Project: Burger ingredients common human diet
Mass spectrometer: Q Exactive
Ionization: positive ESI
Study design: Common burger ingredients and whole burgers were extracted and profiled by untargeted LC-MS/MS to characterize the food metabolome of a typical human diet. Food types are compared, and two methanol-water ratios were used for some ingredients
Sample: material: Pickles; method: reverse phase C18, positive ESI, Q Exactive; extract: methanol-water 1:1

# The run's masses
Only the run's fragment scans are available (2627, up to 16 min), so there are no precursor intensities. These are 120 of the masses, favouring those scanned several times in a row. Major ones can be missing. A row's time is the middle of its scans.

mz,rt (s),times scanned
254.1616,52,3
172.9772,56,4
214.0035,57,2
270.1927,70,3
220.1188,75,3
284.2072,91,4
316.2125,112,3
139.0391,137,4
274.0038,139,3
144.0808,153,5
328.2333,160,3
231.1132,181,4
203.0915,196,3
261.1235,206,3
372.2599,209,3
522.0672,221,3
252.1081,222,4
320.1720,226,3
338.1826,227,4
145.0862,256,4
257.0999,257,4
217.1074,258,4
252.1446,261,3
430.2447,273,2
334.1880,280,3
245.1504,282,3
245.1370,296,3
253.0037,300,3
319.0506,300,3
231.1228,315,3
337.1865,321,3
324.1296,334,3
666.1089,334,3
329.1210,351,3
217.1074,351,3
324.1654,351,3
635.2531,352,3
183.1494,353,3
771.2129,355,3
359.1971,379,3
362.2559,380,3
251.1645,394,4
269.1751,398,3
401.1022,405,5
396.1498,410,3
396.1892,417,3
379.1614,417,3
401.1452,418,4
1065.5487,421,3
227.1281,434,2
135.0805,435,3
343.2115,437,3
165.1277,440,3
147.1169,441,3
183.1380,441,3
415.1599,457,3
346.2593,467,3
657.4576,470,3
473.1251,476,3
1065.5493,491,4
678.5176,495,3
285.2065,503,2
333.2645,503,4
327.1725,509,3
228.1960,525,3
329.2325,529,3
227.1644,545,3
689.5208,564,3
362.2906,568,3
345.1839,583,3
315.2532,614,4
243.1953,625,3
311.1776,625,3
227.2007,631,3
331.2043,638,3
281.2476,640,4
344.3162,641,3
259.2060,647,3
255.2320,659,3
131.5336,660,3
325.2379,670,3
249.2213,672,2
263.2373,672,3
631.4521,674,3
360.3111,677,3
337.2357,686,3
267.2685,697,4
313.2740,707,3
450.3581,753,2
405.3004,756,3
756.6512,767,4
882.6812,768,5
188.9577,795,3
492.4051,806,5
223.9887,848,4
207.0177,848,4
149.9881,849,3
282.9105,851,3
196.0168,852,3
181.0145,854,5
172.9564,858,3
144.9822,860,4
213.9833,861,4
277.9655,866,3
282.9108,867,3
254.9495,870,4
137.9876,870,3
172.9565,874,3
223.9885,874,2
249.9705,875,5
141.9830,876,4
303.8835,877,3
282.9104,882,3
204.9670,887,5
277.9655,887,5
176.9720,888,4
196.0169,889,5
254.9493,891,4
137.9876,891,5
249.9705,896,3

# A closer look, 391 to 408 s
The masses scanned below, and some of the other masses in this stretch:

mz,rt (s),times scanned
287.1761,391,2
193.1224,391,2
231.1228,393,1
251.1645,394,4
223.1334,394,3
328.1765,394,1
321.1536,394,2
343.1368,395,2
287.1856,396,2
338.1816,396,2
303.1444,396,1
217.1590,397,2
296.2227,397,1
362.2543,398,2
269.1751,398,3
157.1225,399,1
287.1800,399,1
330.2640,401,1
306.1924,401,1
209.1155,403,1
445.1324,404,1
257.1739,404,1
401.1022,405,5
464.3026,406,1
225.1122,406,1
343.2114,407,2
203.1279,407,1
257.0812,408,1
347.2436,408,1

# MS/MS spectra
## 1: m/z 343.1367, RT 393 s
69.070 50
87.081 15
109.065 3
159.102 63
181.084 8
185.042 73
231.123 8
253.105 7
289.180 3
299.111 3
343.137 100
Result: Likely formula C14H24O8 ([M+Na]+, ion C14H24NaO8+). Confidence 0.96.
Peaks:
- 343.137 C14H24NaO8+ precursor
- 299.111 C12H20NaO7+ (loss of C2H4O)
- 253.105 C11H18NaO5+ (loss of C3H6O3)
- 231.123 C11H19O5+
- 185.042 C6H10NaO5+
- 181.084 C8H14NaO3+
- 159.102 C8H15O3+
- 87.081 C5H11O+
- 69.070 C5H9+

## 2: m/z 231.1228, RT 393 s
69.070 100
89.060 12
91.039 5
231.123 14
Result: Ion formula C11H19O5+; adduct and structure open. Confidence 0.99.
Peaks:
- 231.123 C11H19O5+ precursor
- 91.039 C3H7O3+
- 89.060 C4H9O2+
- 69.070 C5H9+

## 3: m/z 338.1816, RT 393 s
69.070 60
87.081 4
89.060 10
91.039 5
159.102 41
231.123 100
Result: Elutes with scan 1, and the two masses fit one molecule, C14H24O8, as [M+Na]+ there and [M+NH4]+ here. That would make the ion C14H28NO8+.
Peaks:
- 231.123 C11H19O5+
- 159.102 C8H15O3+
- 91.039 C3H7O3+
- 89.060 C4H9O2+
- 69.070 C5H9+

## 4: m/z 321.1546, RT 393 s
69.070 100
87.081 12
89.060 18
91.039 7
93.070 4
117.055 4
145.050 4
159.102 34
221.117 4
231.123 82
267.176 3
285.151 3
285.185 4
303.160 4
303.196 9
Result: Ion formula C14H25O8+; adduct and structure open. Another ion of the same compound would help confirm this. Confidence 0.97.
Peaks:
- 231.123 C11H19O5+ (loss of C3H6O3)
- 159.102 C8H15O3+
- 145.050 C6H9O4+
- 91.039 C3H7O3+
- 89.060 C4H9O2+
- 87.081 C5H11O+
- 69.070 C5H9+

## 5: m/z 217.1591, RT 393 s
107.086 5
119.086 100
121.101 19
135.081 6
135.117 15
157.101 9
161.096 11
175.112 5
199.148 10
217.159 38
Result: Ion formula C15H21O+; adduct and structure open. Confidence 1.00. Class: Prenol lipids.
Peaks:
- 217.159 C15H21O+ precursor
- 199.148 C15H19+ (loss of H2O)
- 175.112 C12H15O+ (loss of C3H6)
- 161.096 C11H13O+ (loss of C4H8)
- 157.101 C12H13+ (loss of C3H8O)
- 135.081 C9H11O+ (loss of C6H10)
- 119.086 C9H11+ (loss of C6H10O)
- 107.086 C8H11+

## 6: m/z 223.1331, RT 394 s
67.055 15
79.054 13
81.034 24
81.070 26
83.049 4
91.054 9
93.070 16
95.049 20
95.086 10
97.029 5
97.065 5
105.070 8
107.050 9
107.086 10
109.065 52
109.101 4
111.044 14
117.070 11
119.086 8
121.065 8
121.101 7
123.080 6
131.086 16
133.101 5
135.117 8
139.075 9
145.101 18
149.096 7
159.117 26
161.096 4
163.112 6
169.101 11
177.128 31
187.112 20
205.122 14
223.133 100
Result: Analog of Rupestonic acid (C=C(C(=O)O)C1CCC(C)C2CC(=O)C(C)=C2C1); mass difference -26.0157, -C2H2. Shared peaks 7, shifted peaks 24. So [M+H]+ of C13H18O3. The formula is firmer than the structure.
Peaks:
- 223.133 C13H19O3+ precursor
- 205.122 C13H17O2+ (loss of H2O)
- 187.112 C13H15O+ (loss of 2 H2O)
- 177.128 C12H17O+ (loss of CH2O2)
- 169.101 C13H13+ (loss of 3 H2O)
- 163.112 C11H15O+ (loss of C2H4O2)
- 161.096 C11H13O+ (loss of C2H6O2)
- 159.117 C12H15+ (loss of CH2O2 + H2O)
- 149.096 C10H13O+ (loss of C3H6O2)
- 145.101 C11H13+ (loss of C2H6O3)
- 131.086 C10H11+ (loss of C3H8O3)
- 123.080 C8H11O+
- 121.065 C8H9O+
- 119.086 C9H11+
- 117.070 C9H9+
- 109.065 C7H9O+
- 107.086 C8H11+
- 105.070 C8H9+
- 97.065 C6H9O+
- 97.029 C5H5O2+
- 95.086 C7H11+
- 95.049 C6H7O+
- 93.070 C7H9+
- 91.054 C7H7+
- 83.049 C5H7O+
- 81.070 C6H9+
- 79.054 C6H7+
- 67.055 C5H7+

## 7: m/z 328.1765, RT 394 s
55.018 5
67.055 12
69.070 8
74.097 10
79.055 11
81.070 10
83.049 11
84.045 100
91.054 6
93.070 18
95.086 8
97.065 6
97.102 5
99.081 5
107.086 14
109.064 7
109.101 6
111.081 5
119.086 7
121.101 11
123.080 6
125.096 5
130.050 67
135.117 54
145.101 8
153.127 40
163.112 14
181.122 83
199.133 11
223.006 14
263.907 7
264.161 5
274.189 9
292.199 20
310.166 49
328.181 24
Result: Best ion formula, uncertain: C16H26NO6+. Confidence 0.70.
Peaks:
- 310.166 C16H24NO5+ (loss of H2O)
- 264.161 C15H22NO3+ (loss of CH2O2 + H2O)
- 199.133 C11H19O3+
- 181.122 C11H17O2+
- 163.112 C11H15O+
- 153.127 C10H17O+
- 145.101 C11H13+
- 130.050 C5H8NO3+
- 125.096 C8H13O+
- 123.080 C8H11O+
- 119.086 C9H11+
- 111.081 C7H11O+
- 109.101 C8H13+
- 109.064 C7H9O+
- 107.086 C8H11+
- 99.081 C6H11O+
- 97.102 C7H13+
- 97.065 C6H9O+
- 95.086 C7H11+
- 93.070 C7H9+
- 91.054 C7H7+
- 84.045 C4H6NO+
- 83.049 C5H7O+
- 81.070 C6H9+
- 79.055 C6H7+
- 74.097 C4H12N+
- 69.070 C5H9+
- 67.055 C5H7+
- 55.018 C3H3O+

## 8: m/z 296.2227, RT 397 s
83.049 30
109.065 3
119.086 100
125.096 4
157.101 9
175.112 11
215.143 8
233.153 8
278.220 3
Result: Likely formula C17H26O3 ([M+NH4]+, ion C17H30NO3+). Confidence 0.71.
Peaks:
- 233.153 C15H21O2+
- 215.143 C15H19O+
- 157.101 C12H13+
- 119.086 C9H11+
- 83.049 C5H7O+

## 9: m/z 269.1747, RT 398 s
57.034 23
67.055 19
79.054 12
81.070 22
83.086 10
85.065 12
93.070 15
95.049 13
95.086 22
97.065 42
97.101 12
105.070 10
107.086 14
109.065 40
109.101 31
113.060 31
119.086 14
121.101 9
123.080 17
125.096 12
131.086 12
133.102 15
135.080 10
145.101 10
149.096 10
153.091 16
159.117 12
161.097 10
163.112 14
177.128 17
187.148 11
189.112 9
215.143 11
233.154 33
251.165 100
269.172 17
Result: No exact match. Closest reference: FA 18:2;O3 ([M+H-H2O]+ 311.2217), shifted by -42.0470 (-C3H6). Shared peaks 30, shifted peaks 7. Ion formula C15H25O4+. The formula is firmer than the structure.
Peaks:
- 251.165 C15H23O3+ (loss of H2O)
- 233.154 C15H21O2+ (loss of 2 H2O)
- 215.143 C15H19O+ (loss of 3 H2O)
- 187.148 C14H19+
- 177.128 C12H17O+ (loss of C3H8O3)
- 163.112 C11H15O+
- 159.117 C12H15+
- 153.091 C9H13O2+
- 149.096 C10H13O+
- 145.101 C11H13+
- 135.080 C9H11O+
- 131.086 C10H11+
- 125.096 C8H13O+
- 123.080 C8H11O+
- 119.086 C9H11+
- 109.101 C8H13+
- 109.065 C7H9O+
- 107.086 C8H11+
- 105.070 C8H9+
- 97.101 C7H13+
- 97.065 C6H9O+
- 95.086 C7H11+
- 95.049 C6H7O+
- 93.070 C7H9+
- 83.086 C6H11+
- 81.070 C6H9+
- 79.054 C6H7+
- 67.055 C5H7+

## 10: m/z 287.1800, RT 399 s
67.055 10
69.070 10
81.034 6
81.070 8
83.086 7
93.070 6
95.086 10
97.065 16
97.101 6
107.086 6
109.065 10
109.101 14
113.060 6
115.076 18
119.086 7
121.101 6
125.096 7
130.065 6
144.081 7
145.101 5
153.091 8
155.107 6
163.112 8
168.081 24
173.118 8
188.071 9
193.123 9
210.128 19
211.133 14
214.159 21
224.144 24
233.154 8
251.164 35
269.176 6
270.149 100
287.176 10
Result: Fragments with one fitting formula: 155.107 C9H15O2+, 125.096 C8H13O+, 115.076 C6H11O2+, 113.060 C6H9O2+, 109.101 C8H13+, 109.065 C7H9O+, 107.086 C8H11+, 97.101 C7H13+, 97.065 C6H9O+, 95.086 C7H11+, 93.070 C7H9+, 83.086 C6H11+, 81.070 C6H9+, 81.034 C5H5O+, 69.070 C5H9+, 67.055 C5H7+.

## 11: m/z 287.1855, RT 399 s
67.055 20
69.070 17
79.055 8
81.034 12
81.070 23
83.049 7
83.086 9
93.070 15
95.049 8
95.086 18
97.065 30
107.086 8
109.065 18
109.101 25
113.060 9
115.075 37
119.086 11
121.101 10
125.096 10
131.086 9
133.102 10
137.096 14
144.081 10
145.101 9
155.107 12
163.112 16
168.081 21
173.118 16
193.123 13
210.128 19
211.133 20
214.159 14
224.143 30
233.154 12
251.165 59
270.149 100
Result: Likely formula C15H26O5 ([M+H]+, ion C15H27O5+). Confidence 0.78.
Peaks:
- 251.165 C15H23O3+ (loss of 2 H2O)
- 233.154 C15H21O2+ (loss of 3 H2O)
- 211.133 C12H19O3+ (loss of C3H8O2)
- 193.123 C12H17O2+
- 173.118 C9H17O3+
- 155.107 C9H15O2+
- 145.101 C11H13+
- 137.096 C9H13O+
- 131.086 C10H11+
- 125.096 C8H13O+
- 119.086 C9H11+
- 115.075 C6H11O2+
- 113.060 C6H9O2+
- 109.101 C8H13+
- 109.065 C7H9O+
- 107.086 C8H11+
- 97.065 C6H9O+
- 95.086 C7H11+
- 95.049 C6H7O+
- 93.070 C7H9+
- 83.086 C6H11+
- 83.049 C5H7O+
- 81.070 C6H9+
- 81.034 C5H5O+
- 79.055 C6H7+
- 69.070 C5H9+
- 67.055 C5H7+

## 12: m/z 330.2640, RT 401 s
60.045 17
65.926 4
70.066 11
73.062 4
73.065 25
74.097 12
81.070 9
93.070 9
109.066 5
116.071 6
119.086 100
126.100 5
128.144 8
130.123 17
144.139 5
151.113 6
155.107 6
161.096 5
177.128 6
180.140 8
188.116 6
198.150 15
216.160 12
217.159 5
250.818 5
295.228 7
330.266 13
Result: Likely formula C18H32O4 ([M+NH4]+, ion C18H36NO4+). Confidence 0.82.
Peaks:
- 330.266 C18H36NO4+ precursor
- 295.228 C18H31O3+ (loss of H2O + NH3)
- 217.159 C15H21O+
- 216.160 C11H22NO3+
- 198.150 C11H20NO2+
- 177.128 C12H17O+
- 161.096 C11H13O+
- 155.107 C9H15O2+
- 119.086 C9H11+
- 109.066 C7H9O+
- 93.070 C7H9+
- 81.070 C6H9+
- 73.065 C4H9O+

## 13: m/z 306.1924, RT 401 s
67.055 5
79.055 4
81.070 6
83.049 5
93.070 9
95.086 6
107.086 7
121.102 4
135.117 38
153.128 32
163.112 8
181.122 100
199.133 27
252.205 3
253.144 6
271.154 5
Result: Fragments with one fitting formula: 153.128 C10H17O+, 107.086 C8H11+, 95.086 C7H11+, 93.070 C7H9+, 83.049 C5H7O+, 81.070 C6H9+. Formula candidates: C14H28NO6+ 0.42. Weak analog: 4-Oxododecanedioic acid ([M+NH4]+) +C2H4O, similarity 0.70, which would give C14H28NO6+.

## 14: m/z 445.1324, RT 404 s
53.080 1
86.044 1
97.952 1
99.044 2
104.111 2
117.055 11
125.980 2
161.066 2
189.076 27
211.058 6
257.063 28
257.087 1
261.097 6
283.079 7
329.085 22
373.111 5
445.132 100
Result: Likely formula C17H26O12 ([M+Na]+, ion C17H26NaO12+). Confidence 0.89. Class: Carboxylic acids and derivatives.
Peaks:
- 445.132 C17H26NaO12+ precursor
- 373.111 C14H22NaO10+ (loss of C3H4O2)
- 329.085 C12H18NaO9+
- 283.079 C11H16NaO7+
- 261.097 C11H17O7+
- 257.087 C8H17O9+
- 257.063 C9H14NaO7+
- 211.058 C8H12NaO5+
- 189.076 C8H13O5+
- 117.055 C5H9O3+
- 99.044 C5H7O2+
Chance of each structure for C17H26O12 [M+Na]+:
- 0.14 CC(O)C(=O)OC(C)C(=O)OC(C)C(=O)OC(C)C(=O)OC(C)C(=O)OCCO (in silico)
- 0.86 none of these

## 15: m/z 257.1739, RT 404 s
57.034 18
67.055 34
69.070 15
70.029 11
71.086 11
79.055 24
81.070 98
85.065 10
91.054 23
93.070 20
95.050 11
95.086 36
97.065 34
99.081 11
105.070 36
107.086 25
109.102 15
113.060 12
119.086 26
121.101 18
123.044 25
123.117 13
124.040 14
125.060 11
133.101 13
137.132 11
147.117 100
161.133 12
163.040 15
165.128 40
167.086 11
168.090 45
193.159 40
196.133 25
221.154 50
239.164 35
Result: Likely formula C14H24O4 ([M+H]+, ion C14H25O4+). Confidence 0.91.
Peaks:
- 239.164 C14H23O3+ (loss of H2O)
- 221.154 C14H21O2+ (loss of 2 H2O)
- 193.159 C13H21O+ (loss of CH2O2 + H2O)
- 165.128 C11H17O+ (loss of C3H8O3)
- 161.133 C12H17+
- 147.117 C11H15+
- 137.132 C10H17+
- 125.060 C7H9O2+
- 123.117 C9H15+
- 123.044 C7H7O2+
- 119.086 C9H11+
- 113.060 C6H9O2+
- 109.102 C8H13+
- 107.086 C8H11+
- 105.070 C8H9+
- 99.081 C6H11O+
- 97.065 C6H9O+
- 95.086 C7H11+
- 95.050 C6H7O+
- 93.070 C7H9+
- 91.054 C7H7+
- 85.065 C5H9O+
- 81.070 C6H9+
- 79.055 C6H7+
- 71.086 C5H11+
- 69.070 C5H9+
- 67.055 C5H7+
- 57.034 C3H5O+

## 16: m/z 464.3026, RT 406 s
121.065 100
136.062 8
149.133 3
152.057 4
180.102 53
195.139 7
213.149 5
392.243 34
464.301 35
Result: Fragments with one fitting formula: 121.065 C8H9O+. Formula candidates: C26H42NO6+ 0.15.

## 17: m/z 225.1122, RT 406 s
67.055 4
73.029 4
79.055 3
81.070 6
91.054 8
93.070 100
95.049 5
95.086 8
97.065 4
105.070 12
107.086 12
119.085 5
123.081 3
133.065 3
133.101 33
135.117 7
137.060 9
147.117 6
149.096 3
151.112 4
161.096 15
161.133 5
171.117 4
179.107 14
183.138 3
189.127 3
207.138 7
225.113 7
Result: Ion formula C12H17O4+; adduct and structure open. Confidence 1.00.
Peaks:
- 225.113 C12H17O4+ precursor
- 179.107 C11H15O2+ (loss of CH2O2)
- 161.096 C11H13O+ (loss of CH2O2 + H2O)
- 147.117 C11H15+ (loss of CH2O4)
- 137.060 C8H9O2+ (loss of C4H8O2)
- 119.085 C9H11+
- 107.086 C8H11+
- 105.070 C8H9+
- 95.086 C7H11+
- 95.049 C6H7O+
- 93.070 C7H9+
- 91.054 C7H7+
- 81.070 C6H9+
- 67.055 C5H7+

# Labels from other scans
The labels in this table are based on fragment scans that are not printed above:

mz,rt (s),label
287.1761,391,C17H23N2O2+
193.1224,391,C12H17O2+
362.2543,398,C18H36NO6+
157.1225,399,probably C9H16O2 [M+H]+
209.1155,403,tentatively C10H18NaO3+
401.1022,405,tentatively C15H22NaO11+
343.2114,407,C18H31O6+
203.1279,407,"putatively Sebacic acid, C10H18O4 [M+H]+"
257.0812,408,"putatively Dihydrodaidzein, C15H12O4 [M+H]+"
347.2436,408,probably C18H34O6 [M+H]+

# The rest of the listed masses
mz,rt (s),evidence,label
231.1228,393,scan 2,C11H19O5+
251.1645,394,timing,probably [M+H-2H2O]+ of the molecule that gives 287.1856 (C15H26O5)
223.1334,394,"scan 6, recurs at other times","probably C13H18O3 [M+H]+ (perhaps background, or a peak's tail)"
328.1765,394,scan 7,tentatively C16H26NO6+
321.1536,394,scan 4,probably C14H25O8+
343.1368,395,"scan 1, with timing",probably [M+Na]+ of the molecule that gives 338.1816 (C14H24O8)
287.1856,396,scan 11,probably C15H26O5 [M+H]+
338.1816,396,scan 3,probably C14H24O8 [M+NH4]+
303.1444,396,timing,probably [M+H-H2O]+ of the molecule that gives 338.1816 (C14H24O8)
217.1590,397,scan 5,C15H21O+
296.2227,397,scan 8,probably C17H26O3 [M+NH4]+
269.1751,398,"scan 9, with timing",probably [M+H-H2O]+ of the molecule that gives 287.1856 (C15H26O5)
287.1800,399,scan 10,no label
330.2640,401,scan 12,probably C18H32O4 [M+NH4]+
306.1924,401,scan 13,no label
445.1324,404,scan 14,probably C17H26O12 [M+Na]+
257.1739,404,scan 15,probably C14H24O4 [M+H]+
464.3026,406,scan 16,no label
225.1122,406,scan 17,C12H17O4+

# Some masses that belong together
- At 396 s, 3 masses probably come from one molecule, C15H26O5: 287.1856 [M+H]+, 269.1751 [M+H-H2O]+ and 251.1645 [M+H-2H2O]+.
- At 396 s, 3 masses probably come from one molecule, C14H24O8: 338.1816 [M+NH4]+, 343.1368 [M+Na]+ and 303.1444 [M+H-H2O]+.